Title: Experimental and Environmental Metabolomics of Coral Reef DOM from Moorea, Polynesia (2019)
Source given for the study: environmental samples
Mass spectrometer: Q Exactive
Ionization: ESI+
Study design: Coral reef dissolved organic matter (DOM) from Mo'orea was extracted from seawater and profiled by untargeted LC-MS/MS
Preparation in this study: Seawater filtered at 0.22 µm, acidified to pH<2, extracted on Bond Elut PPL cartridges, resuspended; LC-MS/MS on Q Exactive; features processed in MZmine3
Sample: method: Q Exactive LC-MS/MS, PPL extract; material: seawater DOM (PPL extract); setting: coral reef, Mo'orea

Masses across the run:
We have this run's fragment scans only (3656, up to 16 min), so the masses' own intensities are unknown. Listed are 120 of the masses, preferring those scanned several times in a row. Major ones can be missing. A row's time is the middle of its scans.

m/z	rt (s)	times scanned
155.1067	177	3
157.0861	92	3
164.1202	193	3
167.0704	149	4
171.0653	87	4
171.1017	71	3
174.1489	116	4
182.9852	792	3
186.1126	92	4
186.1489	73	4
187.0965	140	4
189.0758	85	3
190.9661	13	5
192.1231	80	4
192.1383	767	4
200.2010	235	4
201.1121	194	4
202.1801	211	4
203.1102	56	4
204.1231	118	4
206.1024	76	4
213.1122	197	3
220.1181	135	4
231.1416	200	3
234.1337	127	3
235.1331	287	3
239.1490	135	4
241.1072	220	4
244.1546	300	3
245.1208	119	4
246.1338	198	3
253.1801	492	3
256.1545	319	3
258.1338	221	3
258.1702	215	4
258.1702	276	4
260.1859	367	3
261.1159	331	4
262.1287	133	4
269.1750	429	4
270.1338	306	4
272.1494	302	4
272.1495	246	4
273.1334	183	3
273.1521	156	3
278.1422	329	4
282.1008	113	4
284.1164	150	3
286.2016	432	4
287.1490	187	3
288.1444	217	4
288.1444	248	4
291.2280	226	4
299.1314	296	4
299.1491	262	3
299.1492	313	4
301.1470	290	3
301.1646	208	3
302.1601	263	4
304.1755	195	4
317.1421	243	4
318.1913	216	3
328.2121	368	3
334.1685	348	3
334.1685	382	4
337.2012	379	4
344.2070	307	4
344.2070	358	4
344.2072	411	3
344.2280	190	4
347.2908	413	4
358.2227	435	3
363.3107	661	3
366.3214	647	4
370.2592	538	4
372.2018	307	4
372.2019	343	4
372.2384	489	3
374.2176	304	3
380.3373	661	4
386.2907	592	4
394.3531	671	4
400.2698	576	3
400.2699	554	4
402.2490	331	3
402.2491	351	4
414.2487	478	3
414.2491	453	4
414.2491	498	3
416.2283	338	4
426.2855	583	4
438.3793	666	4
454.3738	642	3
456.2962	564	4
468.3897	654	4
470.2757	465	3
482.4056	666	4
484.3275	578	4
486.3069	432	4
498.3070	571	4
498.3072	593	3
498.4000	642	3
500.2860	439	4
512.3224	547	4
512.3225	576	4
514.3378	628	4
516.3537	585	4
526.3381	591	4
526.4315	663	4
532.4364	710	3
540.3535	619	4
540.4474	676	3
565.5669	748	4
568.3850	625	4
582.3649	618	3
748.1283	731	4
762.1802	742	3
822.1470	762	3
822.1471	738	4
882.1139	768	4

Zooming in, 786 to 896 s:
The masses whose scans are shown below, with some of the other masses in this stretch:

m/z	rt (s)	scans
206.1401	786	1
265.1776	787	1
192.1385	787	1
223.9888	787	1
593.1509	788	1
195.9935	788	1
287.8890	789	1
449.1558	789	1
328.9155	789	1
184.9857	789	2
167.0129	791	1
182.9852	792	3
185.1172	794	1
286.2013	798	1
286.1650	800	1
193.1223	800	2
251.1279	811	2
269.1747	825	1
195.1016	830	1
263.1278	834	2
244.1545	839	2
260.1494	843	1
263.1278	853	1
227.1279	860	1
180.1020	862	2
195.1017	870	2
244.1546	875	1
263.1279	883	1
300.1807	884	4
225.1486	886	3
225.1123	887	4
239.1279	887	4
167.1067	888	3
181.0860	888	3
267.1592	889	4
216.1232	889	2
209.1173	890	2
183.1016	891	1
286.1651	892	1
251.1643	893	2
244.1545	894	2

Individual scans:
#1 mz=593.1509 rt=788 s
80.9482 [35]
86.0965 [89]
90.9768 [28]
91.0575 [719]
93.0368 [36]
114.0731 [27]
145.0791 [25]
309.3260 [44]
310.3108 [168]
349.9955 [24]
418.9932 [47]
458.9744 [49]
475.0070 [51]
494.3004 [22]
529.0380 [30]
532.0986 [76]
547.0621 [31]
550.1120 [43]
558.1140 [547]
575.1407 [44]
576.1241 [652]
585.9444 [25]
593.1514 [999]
Losses from the precursor: NH3 to 576.1241, H2O + NH3 to 558.1140. Tentative formulas, best first: C35H26N2NaO4S+, score 0.79; C31H30ClN2O6S+, score 0.19. Under C35H26N2NaO4S+: fragment formulas: 576.1241 C35H23NNaO4S+, 575.1407 C35H24N2NaO3S+, 532.0986 C33H19NNaO3S+, 93.0368 C3H9OS+, 91.0575 C4H11S+, 86.0965 C5H12N+.

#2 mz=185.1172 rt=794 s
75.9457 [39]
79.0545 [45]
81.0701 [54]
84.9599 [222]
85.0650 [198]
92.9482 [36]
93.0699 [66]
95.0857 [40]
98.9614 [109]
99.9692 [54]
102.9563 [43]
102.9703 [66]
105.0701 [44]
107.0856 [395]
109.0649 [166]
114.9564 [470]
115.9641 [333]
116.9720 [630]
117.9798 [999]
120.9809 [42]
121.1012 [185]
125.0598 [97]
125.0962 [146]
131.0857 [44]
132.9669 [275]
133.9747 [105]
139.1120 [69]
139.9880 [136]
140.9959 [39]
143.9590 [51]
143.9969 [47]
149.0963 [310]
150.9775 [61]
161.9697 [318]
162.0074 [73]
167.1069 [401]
Composition C10H17O3+; not identified further. This ion alone may not settle the call. Some main peaks are unassigned, so the spectrum may be mixed.

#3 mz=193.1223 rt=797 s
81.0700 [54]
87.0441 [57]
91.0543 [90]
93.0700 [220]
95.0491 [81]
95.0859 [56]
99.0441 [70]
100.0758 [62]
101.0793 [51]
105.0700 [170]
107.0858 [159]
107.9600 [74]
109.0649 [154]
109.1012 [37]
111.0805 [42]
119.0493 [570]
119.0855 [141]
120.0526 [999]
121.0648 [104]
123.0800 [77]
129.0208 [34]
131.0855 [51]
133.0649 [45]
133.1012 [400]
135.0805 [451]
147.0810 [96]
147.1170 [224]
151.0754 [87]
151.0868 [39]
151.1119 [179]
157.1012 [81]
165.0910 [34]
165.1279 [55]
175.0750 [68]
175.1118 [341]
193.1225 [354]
Composition C12H17O2+; not identified further. (p = 1.00).
Fragment ions:
- 81.0700 C6H9+
- 87.0441 C4H7O2+
- 91.0543 C7H7+
- 93.0700 C7H9+
- 95.0491 C6H7O+ loss of C6H10O
- 95.0859 C7H11+ loss of C5H6O2
- 99.0441 C5H7O2+ loss of C7H10
- 105.0700 C8H9+ loss of C4H8O2
- 107.0858 C8H11+ loss of C4H6O2
- 109.0649 C7H9O+ loss of C5H8O
- 111.0805 C7H11O+ loss of C5H6O
- 119.0493 C8H7O+ loss of C4H10O
- 119.0855 C9H11+ loss of C3H6O2
- 131.0855 C10H11+ loss of C2H6O2
- 133.0649 C9H9O+ loss of C3H8O
- 147.0810 C10H11O+ loss of C2H6O
- 147.1170 C11H15+ loss of CH2O2
- 151.0754 C9H11O2+ loss of C3H6
- 157.1012 C12H13+ loss of 2 H2O
- 165.1279 C11H17O+ loss of CO
- 175.1118 C12H15O+ loss of H2O
- 193.1225 C12H17O2+ (precursor)

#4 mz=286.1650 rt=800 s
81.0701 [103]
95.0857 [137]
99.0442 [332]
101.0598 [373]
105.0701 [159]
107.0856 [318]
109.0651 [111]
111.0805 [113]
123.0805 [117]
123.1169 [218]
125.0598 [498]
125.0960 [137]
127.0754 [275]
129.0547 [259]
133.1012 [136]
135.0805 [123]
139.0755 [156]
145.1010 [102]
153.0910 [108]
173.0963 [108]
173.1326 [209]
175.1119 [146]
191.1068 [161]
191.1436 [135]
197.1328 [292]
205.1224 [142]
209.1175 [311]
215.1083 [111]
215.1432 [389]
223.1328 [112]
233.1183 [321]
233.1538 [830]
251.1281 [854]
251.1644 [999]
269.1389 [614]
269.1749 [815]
Ion C14H24NO5+, likely [M+NH4]+ of C14H20O5; structure open. (p = 0.99).
Fragment ions:
- 81.0701 C6H9+
- 95.0857 C7H11+
- 99.0442 C5H7O2+
- 101.0598 C5H9O2+
- 105.0701 C8H9+
- 107.0856 C8H11+
- 109.0651 C7H9O+
- 111.0805 C7H11O+
- 123.1169 C9H15+
- 129.0547 C6H9O3+
- 173.0963 C12H13O+
- 173.1326 C13H17+
- 175.1119 C12H15O+
- 191.1068 C12H15O2+
- 191.1436 C13H19O+ loss of CH5NO4
- 205.1224 C13H17O2+
- 209.1175 C12H17O3+ loss of C2H7NO2
- 223.1328 C13H19O3+ loss of CH5NO2
- 233.1183 C14H17O3+ loss of 2 H2O + NH3
- 251.1281 C14H19O4+ loss of H2O + NH3
- 269.1389 C14H21O5+ loss of NH3

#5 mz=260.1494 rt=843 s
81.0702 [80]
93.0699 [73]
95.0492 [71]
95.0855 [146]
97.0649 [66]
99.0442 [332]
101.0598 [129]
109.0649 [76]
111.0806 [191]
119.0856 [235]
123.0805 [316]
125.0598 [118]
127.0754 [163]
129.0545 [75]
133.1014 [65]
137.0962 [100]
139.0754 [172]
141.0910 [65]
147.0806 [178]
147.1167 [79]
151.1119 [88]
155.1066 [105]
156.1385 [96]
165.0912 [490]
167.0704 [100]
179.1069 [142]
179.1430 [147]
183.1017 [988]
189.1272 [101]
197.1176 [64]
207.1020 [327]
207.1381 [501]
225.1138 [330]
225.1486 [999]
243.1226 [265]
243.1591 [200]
Ion C12H22NO5+, likely [M+NH4]+ of C12H18O5; structure open. (p = 0.99).
Fragment ions:
- 81.0702 C6H9+
- 93.0699 C7H9+
- 95.0492 C6H7O+
- 95.0855 C7H11+
- 97.0649 C6H9O+
- 99.0442 C5H7O2+
- 101.0598 C5H9O2+
- 109.0649 C7H9O+
- 111.0806 C7H11O+
- 119.0856 C9H11+
- 129.0545 C6H9O3+
- 141.0910 C8H13O2+
- 147.0806 C10H11O+
- 147.1167 C11H15+
- 155.1066 C9H15O2+
- 156.1385 C9H18NO+
- 167.0704 C9H11O3+
- 179.1069 C11H15O2+
- 183.1017 C10H15O3+ loss of C2H7NO2
- 197.1176 C11H17O3+ loss of CH5NO2
- 207.1020 C12H15O3+ loss of 2 H2O + NH3
- 243.1226 C12H19O5+ loss of NH3

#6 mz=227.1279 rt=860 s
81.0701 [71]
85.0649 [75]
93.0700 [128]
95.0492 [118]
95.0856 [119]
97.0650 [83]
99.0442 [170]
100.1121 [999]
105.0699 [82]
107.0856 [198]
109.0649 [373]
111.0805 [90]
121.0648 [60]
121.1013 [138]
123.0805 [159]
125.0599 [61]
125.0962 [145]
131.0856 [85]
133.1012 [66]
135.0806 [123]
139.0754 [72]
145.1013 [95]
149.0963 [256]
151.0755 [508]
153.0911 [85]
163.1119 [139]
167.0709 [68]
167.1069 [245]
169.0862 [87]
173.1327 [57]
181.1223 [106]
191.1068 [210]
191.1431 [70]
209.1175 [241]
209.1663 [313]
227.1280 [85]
Composition C12H19O4+; not identified further. (p = 1.00).
Fragment ions:
- 81.0701 C6H9+
- 85.0649 C5H9O+
- 93.0700 C7H9+
- 95.0492 C6H7O+
- 95.0856 C7H11+
- 97.0650 C6H9O+
- 99.0442 C5H7O2+
- 105.0699 C8H9+
- 107.0856 C8H11+
- 109.0649 C7H9O+
- 111.0805 C7H11O+
- 131.0856 C10H11+
- 151.0755 C9H11O2+ loss of C3H8O2
- 163.1119 C11H15O+ loss of CH2O2 + H2O
- 167.0709 C9H11O3+ loss of C3H8O
- 169.0862 C9H13O3+ loss of C3H6O
- 181.1223 C11H17O2+ loss of CH2O2
- 191.1068 C12H15O2+ loss of 2 H2O
- 209.1175 C12H17O3+ loss of H2O
- 227.1280 C12H19O4+ (precursor)

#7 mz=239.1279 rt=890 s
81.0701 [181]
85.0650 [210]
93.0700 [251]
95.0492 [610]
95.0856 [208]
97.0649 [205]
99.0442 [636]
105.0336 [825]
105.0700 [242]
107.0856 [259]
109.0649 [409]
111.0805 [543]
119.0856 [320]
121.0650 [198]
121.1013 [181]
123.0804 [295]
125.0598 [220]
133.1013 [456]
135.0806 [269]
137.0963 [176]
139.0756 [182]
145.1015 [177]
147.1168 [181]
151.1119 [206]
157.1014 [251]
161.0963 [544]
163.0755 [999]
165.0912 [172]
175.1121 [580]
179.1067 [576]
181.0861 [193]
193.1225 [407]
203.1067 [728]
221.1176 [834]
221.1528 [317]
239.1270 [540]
Ion C13H19O4+, likely [M+H]+ of C13H18O4; structure open. (p = 0.71).
Fragment ions:
- 81.0701 C6H9+
- 85.0650 C5H9O+
- 93.0700 C7H9+
- 95.0492 C6H7O+
- 95.0856 C7H11+
- 97.0649 C6H9O+
- 99.0442 C5H7O2+
- 105.0336 C7H5O+
- 105.0700 C8H9+
- 107.0856 C8H11+
- 109.0649 C7H9O+
- 111.0805 C7H11O+
- 119.0856 C9H11+
- 147.1168 C11H15+ loss of C2H4O4
- 157.1014 C12H13+
- 161.0963 C11H13O+ loss of C2H6O3
- 163.0755 C10H11O2+ loss of C3H8O2
- 175.1121 C12H15O+ loss of CH2O2 + H2O
- 179.1067 C11H15O2+ loss of C2H4O2
- 181.0861 C10H13O3+ loss of C3H6O
- 193.1225 C12H17O2+ loss of CH2O2
- 203.1067 C13H15O2+ loss of 2 H2O
- 221.1176 C13H17O3+ loss of H2O
- 239.1270 C13H19O4+ (precursor)

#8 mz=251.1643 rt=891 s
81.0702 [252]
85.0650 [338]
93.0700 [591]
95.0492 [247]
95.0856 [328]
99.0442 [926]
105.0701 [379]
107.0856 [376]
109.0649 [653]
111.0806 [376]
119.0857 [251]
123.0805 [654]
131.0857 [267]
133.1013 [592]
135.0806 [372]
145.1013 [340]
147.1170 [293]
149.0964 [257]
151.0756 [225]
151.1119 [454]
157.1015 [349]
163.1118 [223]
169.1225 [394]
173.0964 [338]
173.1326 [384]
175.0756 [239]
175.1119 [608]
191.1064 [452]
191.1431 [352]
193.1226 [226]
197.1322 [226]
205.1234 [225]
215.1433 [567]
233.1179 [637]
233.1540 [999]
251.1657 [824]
Composition C15H23O3+; not identified further. (p = 1.00).
Fragment ions:
- 81.0702 C6H9+
- 85.0650 C5H9O+
- 93.0700 C7H9+
- 95.0492 C6H7O+
- 95.0856 C7H11+
- 99.0442 C5H7O2+
- 105.0701 C8H9+
- 107.0856 C8H11+
- 109.0649 C7H9O+
- 111.0806 C7H11O+
- 119.0857 C9H11+
- 131.0857 C10H11+
- 147.1170 C11H15+
- 151.0756 C9H11O2+
- 157.1015 C12H13+
- 163.1118 C11H15O+ loss of C4H8O2
- 169.1225 C10H17O2+ loss of C5H6O
- 173.0964 C12H13O+
- 173.1326 C13H17+ loss of C2H6O3
- 175.1119 C12H15O+ loss of C3H8O2
- 191.1064 C12H15O2+ loss of C3H8O
- 191.1431 C13H19O+ loss of C2H4O2
- 193.1226 C12H17O2+ loss of C3H6O
- 197.1322 C15H17+ loss of 3 H2O
- 205.1234 C13H17O2+ loss of C2H6O
- 215.1433 C15H19O+ loss of 2 H2O
- 233.1540 C15H21O2+ loss of H2O
- 251.1657 C15H23O3+ (precursor)

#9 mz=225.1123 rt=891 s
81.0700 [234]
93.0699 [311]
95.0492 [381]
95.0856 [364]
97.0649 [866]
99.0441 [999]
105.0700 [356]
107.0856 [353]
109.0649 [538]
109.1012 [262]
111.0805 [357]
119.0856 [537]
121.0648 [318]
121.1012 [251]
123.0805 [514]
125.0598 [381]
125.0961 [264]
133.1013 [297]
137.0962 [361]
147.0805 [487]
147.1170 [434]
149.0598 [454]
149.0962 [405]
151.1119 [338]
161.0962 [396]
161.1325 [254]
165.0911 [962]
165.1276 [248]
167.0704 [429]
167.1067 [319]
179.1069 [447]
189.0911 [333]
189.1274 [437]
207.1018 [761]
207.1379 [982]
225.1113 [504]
Composition C12H17O4+; not identified further. (p = 1.00).
Fragment ions:
- 81.0700 C6H9+
- 93.0699 C7H9+
- 95.0492 C6H7O+
- 95.0856 C7H11+
- 97.0649 C6H9O+
- 99.0441 C5H7O2+
- 105.0700 C8H9+
- 107.0856 C8H11+
- 109.0649 C7H9O+
- 109.1012 C8H13+
- 111.0805 C7H11O+
- 119.0856 C9H11+
- 147.0805 C10H11O+ loss of C2H6O3
- 147.1170 C11H15+ loss of CH2O4
- 149.0598 C9H9O2+ loss of C3H8O2
- 161.0962 C11H13O+ loss of CH2O2 + H2O
- 167.0704 C9H11O3+ loss of C3H6O
- 179.1069 C11H15O2+ loss of CH2O2
- 189.0911 C12H13O2+ loss of 2 H2O
- 207.1018 C12H15O3+ loss of H2O
- 225.1113 C12H17O4+ (precursor)

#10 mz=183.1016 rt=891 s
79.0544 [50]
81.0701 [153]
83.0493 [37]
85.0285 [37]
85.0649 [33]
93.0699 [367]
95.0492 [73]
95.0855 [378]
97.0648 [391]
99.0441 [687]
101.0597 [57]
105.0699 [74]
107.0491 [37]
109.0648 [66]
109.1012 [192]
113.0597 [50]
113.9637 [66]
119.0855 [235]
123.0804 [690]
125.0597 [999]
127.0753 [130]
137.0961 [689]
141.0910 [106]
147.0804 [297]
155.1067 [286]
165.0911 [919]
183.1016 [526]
Composition C10H15O3+; not identified further. (p = 1.00).
Fragment ions:
- 79.0544 C6H7+
- 81.0701 C6H9+
- 93.0699 C7H9+ loss of C3H6O3
- 95.0492 C6H7O+ loss of C4H8O2
- 95.0855 C7H11+ loss of C3H4O3
- 97.0648 C6H9O+ loss of C4H6O2
- 99.0441 C5H7O2+ loss of C5H8O
- 101.0597 C5H9O2+ loss of C5H6O
- 105.0699 C8H9+ loss of C2H6O3
- 109.0648 C7H9O+ loss of C3H6O2
- 109.1012 C8H13+ loss of C2H2O3
- 113.0597 C6H9O2+ loss of C4H6O
- 119.0855 C9H11+ loss of CH2O2 + H2O
- 141.0910 C8H13O2+ loss of C2H2O
- 147.0804 C10H11O+ loss of 2 H2O
- 155.1067 C9H15O2+ loss of CO
- 183.1016 C10H15O3+ (precursor)

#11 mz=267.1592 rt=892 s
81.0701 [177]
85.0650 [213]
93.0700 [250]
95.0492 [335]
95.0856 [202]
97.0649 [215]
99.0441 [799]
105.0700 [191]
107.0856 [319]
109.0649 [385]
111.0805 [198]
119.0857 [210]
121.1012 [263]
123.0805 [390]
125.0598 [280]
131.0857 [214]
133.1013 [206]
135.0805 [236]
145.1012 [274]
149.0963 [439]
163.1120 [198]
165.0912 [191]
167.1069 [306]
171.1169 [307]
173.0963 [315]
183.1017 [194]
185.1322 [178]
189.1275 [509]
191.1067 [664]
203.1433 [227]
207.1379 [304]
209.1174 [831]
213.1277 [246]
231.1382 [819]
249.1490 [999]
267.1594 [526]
Composition C15H23O4+; not identified further. (p = 1.00).
Fragment ions:
- 81.0701 C6H9+
- 85.0650 C5H9O+
- 93.0700 C7H9+
- 95.0492 C6H7O+
- 95.0856 C7H11+
- 97.0649 C6H9O+
- 99.0441 C5H7O2+
- 105.0700 C8H9+
- 107.0856 C8H11+
- 109.0649 C7H9O+
- 111.0805 C7H11O+
- 119.0857 C9H11+
- 131.0857 C10H11+
- 163.1120 C11H15O+
- 171.1169 C13H15+
- 173.0963 C12H13O+
- 183.1017 C10H15O3+ loss of C5H8O
- 185.1322 C14H17+
- 189.1275 C13H17O+ loss of C2H6O3
- 191.1067 C12H15O2+ loss of C3H8O2
- 203.1433 C14H19O+ loss of CH2O2 + H2O
- 207.1379 C13H19O2+ loss of C2H4O2
- 209.1174 C12H17O3+ loss of C3H6O
- 213.1277 C15H17O+ loss of 3 H2O
- 231.1382 C15H19O2+ loss of 2 H2O
- 249.1490 C15H21O3+ loss of H2O
- 267.1594 C15H23O4+ (precursor)

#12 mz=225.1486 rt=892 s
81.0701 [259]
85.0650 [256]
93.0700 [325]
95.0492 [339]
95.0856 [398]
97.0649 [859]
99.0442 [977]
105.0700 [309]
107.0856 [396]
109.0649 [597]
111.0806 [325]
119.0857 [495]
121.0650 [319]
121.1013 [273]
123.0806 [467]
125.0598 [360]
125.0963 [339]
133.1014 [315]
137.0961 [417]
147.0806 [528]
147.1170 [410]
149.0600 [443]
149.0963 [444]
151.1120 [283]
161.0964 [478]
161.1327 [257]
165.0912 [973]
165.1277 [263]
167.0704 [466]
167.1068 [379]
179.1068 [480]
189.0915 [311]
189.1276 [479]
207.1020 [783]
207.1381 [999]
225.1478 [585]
Composition C13H21O3+; not identified further. (p = 1.00).
Fragment ions:
- 81.0701 C6H9+
- 85.0650 C5H9O+
- 93.0700 C7H9+
- 95.0492 C6H7O+
- 95.0856 C7H11+
- 97.0649 C6H9O+
- 99.0442 C5H7O2+
- 105.0700 C8H9+
- 107.0856 C8H11+
- 109.0649 C7H9O+
- 111.0806 C7H11O+
- 119.0857 C9H11+
- 147.0806 C10H11O+
- 147.1170 C11H15+ loss of C2H6O3
- 161.0964 C11H13O+
- 161.1327 C12H17+ loss of CH2O2 + H2O
- 165.1277 C11H17O+ loss of C2H4O2
- 167.0704 C9H11O3+ loss of C4H10
- 179.1068 C11H15O2+ loss of C2H6O
- 189.1276 C13H17O+ loss of 2 H2O
- 207.1381 C13H19O2+ loss of H2O
- 225.1478 C13H21O3+ (precursor)

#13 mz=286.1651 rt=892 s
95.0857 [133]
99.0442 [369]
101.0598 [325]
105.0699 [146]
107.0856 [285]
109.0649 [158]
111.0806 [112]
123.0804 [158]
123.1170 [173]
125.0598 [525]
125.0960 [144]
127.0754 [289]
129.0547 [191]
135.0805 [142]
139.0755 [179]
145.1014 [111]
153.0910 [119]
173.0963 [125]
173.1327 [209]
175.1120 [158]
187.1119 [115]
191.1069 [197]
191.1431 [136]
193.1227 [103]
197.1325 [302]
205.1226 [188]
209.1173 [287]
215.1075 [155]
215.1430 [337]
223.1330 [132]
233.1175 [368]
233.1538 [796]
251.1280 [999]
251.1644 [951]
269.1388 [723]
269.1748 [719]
Ion C14H24NO5+, likely [M+NH4]+ of C14H20O5; structure open. (p = 0.99).
Fragment ions:
- 95.0857 C7H11+
- 99.0442 C5H7O2+
- 101.0598 C5H9O2+
- 105.0699 C8H9+
- 107.0856 C8H11+
- 109.0649 C7H9O+
- 111.0806 C7H11O+
- 123.1170 C9H15+
- 129.0547 C6H9O3+
- 173.0963 C12H13O+
- 173.1327 C13H17+
- 175.1120 C12H15O+
- 187.1119 C13H15O+
- 191.1069 C12H15O2+
- 191.1431 C13H19O+ loss of CH5NO4
- 193.1227 C12H17O2+ loss of C2H7NO3
- 205.1226 C13H17O2+
- 209.1173 C12H17O3+ loss of C2H7NO2
- 215.1075 C14H15O2+
- 223.1330 C13H19O3+ loss of CH5NO2
- 233.1175 C14H17O3+ loss of 2 H2O + NH3
- 251.1280 C14H19O4+ loss of H2O + NH3
- 269.1388 C14H21O5+ loss of NH3

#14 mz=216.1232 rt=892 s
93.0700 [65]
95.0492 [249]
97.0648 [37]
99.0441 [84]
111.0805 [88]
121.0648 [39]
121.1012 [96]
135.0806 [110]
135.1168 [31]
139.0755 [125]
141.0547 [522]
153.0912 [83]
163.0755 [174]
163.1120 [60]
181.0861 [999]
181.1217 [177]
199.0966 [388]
Ion C10H18NO4+, likely [M+NH4]+ of C10H14O4; structure open. (p = 0.99).
Fragment ions:
- 93.0700 C7H9+
- 95.0492 C6H7O+
- 99.0441 C5H7O2+
- 111.0805 C7H11O+
- 141.0547 C7H9O3+ loss of C3H9NO
- 163.0755 C10H11O2+ loss of 2 H2O + NH3
- 181.0861 C10H13O3+ loss of H2O + NH3
- 199.0966 C10H15O4+ loss of NH3

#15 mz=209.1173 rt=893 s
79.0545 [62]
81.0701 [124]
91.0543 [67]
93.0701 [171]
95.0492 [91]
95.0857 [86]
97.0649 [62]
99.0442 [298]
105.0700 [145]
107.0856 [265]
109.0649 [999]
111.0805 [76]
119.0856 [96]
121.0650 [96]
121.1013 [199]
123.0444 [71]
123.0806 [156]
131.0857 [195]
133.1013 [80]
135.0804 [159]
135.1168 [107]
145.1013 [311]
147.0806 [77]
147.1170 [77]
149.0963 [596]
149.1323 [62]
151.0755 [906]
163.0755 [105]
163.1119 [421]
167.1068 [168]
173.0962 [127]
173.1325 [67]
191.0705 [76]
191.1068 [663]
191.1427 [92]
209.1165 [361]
Composition C12H17O3+; not identified further. (p = 1.00).
Fragment ions:
- 79.0545 C6H7+
- 81.0701 C6H9+
- 91.0543 C7H7+
- 93.0701 C7H9+
- 95.0492 C6H7O+
- 95.0857 C7H11+
- 97.0649 C6H9O+
- 99.0442 C5H7O2+
- 105.0700 C8H9+
- 107.0856 C8H11+
- 109.0649 C7H9O+
- 111.0805 C7H11O+ loss of C5H6O2
- 119.0856 C9H11+ loss of C3H6O3
- 123.0444 C7H7O2+ loss of C5H10O
- 131.0857 C10H11+ loss of C2H6O3
- 135.1168 C10H15+ loss of C2H2O3
- 147.0806 C10H11O+ loss of C2H6O2
- 147.1170 C11H15+ loss of CH2O3
- 151.0755 C9H11O2+ loss of C3H6O
- 163.0755 C10H11O2+ loss of C2H6O
- 163.1119 C11H15O+ loss of CH2O2
- 173.0962 C12H13O+ loss of 2 H2O
- 191.1068 C12H15O2+ loss of H2O
- 209.1165 C12H17O3+ (precursor)

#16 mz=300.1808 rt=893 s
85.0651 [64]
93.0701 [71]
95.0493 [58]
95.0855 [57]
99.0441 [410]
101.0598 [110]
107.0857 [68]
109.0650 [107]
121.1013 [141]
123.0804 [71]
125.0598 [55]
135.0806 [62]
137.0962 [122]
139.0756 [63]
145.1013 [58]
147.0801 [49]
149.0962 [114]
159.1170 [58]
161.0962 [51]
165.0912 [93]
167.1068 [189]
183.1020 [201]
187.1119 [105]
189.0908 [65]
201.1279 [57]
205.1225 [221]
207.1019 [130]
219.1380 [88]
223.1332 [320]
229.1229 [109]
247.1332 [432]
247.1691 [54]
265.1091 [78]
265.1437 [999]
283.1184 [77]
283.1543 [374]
Ion C15H26NO5+, likely [M+NH4]+ of C15H22O5; structure open. (p = 0.99).
Fragment ions:
- 85.0651 C5H9O+
- 93.0701 C7H9+
- 95.0493 C6H7O+
- 95.0855 C7H11+
- 99.0441 C5H7O2+
- 101.0598 C5H9O2+
- 107.0857 C8H11+
- 109.0650 C7H9O+
- 147.0801 C10H11O+
- 159.1170 C12H15+
- 161.0962 C11H13O+
- 183.1020 C10H15O3+
- 187.1119 C13H15O+
- 189.0908 C12H13O2+
- 201.1279 C14H17O+
- 205.1225 C13H17O2+
- 207.1019 C12H15O3+
- 219.1380 C14H19O2+
- 223.1332 C13H19O3+ loss of C2H7NO2
- 229.1229 C15H17O2+
- 247.1332 C15H19O3+ loss of 2 H2O + NH3
- 265.1437 C15H21O4+ loss of H2O + NH3
- 283.1543 C15H23O5+ loss of NH3

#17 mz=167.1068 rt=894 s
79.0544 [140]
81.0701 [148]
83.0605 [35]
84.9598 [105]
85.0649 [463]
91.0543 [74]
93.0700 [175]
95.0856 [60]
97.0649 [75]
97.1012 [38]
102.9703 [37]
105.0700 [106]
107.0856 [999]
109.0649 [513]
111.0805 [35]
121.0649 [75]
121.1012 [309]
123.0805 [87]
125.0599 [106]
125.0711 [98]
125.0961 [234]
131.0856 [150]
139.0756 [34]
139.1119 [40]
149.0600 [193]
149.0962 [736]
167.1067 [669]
Composition C10H15O2+; not identified further. May be an in-source fragment. (p = 1.00).
Fragment ions:
- 79.0544 C6H7+ loss of C4H8O2
- 81.0701 C6H9+ loss of C4H6O2
- 85.0649 C5H9O+ loss of C5H6O
- 91.0543 C7H7+ loss of C3H8O2
- 93.0700 C7H9+ loss of C3H6O2
- 95.0856 C7H11+ loss of C3H4O2
- 97.0649 C6H9O+ loss of C4H6O
- 105.0700 C8H9+ loss of C2H6O2
- 107.0856 C8H11+ loss of C2H4O2
- 109.0649 C7H9O+ loss of C3H6O
- 131.0856 C10H11+ loss of 2 H2O

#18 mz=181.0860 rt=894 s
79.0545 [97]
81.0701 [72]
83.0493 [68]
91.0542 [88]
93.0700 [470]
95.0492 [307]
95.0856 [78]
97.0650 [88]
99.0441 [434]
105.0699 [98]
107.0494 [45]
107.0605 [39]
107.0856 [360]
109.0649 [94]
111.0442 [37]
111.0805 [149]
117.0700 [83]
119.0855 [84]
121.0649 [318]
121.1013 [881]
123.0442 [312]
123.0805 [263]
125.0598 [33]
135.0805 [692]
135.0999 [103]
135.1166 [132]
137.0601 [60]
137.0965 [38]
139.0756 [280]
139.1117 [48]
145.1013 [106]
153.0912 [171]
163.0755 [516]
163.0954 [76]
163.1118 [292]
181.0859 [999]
Composition C10H13O3+; not identified further. (p = 1.00).
Fragment ions:
- 79.0545 C6H7+
- 81.0701 C6H9+
- 83.0493 C5H7O+ loss of C5H6O2
- 91.0542 C7H7+ loss of C3H6O3
- 93.0700 C7H9+ loss of C3H4O3
- 95.0492 C6H7O+ loss of C4H6O2
- 95.0856 C7H11+ loss of C3H2O3
- 97.0650 C6H9O+ loss of C4H4O2
- 99.0441 C5H7O2+ loss of C5H6O
- 105.0699 C8H9+ loss of C2H4O3
- 107.0494 C7H7O+ loss of C3H6O2
- 107.0856 C8H11+ loss of C2H2O3
- 109.0649 C7H9O+ loss of C3H4O2
- 111.0442 C6H7O2+ loss of C4H6O
- 111.0805 C7H11O+ loss of C3H2O2
- 117.0700 C9H9+ loss of CH2O2 + H2O
- 119.0855 C9H11+ loss of CH2O3
- 123.0442 C7H7O2+ loss of C3H6O
- 137.0601 C8H9O2+ loss of C2H4O
- 163.0755 C10H11O2+ loss of H2O
- 181.0859 C10H13O3+ (precursor)

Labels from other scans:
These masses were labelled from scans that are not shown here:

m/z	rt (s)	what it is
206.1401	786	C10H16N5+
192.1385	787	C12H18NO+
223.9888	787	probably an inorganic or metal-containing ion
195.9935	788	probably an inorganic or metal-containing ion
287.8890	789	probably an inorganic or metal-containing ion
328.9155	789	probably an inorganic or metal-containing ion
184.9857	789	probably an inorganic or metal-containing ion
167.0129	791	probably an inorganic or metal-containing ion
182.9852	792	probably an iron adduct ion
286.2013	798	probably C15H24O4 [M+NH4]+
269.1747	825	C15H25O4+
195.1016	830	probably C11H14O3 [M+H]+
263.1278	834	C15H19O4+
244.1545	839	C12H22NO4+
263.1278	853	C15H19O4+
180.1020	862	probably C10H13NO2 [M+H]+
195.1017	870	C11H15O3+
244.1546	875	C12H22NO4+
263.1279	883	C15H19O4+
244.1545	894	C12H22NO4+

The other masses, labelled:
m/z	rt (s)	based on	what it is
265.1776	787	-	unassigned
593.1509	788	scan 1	unassigned
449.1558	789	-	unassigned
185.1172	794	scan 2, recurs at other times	probably C10H17O3+ (the spectrum may be mixed) (perhaps background, or a peak's tail)
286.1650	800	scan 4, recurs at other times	probably C14H20O5 [M+NH4]+ (perhaps background, or a peak's tail)
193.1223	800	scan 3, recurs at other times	C12H17O2+ (perhaps background, or a peak's tail)
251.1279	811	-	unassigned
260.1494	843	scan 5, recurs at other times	probably C12H18O5 [M+NH4]+ (perhaps background, or a peak's tail)
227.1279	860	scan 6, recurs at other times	C12H19O4+ (perhaps background, or a peak's tail)
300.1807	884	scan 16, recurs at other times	probably C15H22O5 [M+NH4]+ (perhaps background, or a peak's tail)
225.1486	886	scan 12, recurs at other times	C13H21O3+ (perhaps background, or a peak's tail)
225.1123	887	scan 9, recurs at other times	C12H17O4+ (perhaps background, or a peak's tail)
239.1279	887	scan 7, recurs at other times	probably C13H18O4 [M+H]+ (perhaps background, or a peak's tail)
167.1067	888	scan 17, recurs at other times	C10H15O2+ (perhaps background, or a peak's tail)
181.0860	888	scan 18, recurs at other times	C10H13O3+ (perhaps background, or a peak's tail)
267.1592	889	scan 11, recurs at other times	C15H23O4+ (perhaps background, or a peak's tail)
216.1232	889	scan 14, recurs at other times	probably C10H14O4 [M+NH4]+ (perhaps background, or a peak's tail)
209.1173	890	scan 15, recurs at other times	C12H17O3+ (perhaps background, or a peak's tail)
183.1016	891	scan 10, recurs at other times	C10H15O3+ (perhaps background, or a peak's tail)
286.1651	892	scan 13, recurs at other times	probably C14H20O5 [M+NH4]+ (perhaps background, or a peak's tail)
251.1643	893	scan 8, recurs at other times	C15H23O3+ (perhaps background, or a peak's tail)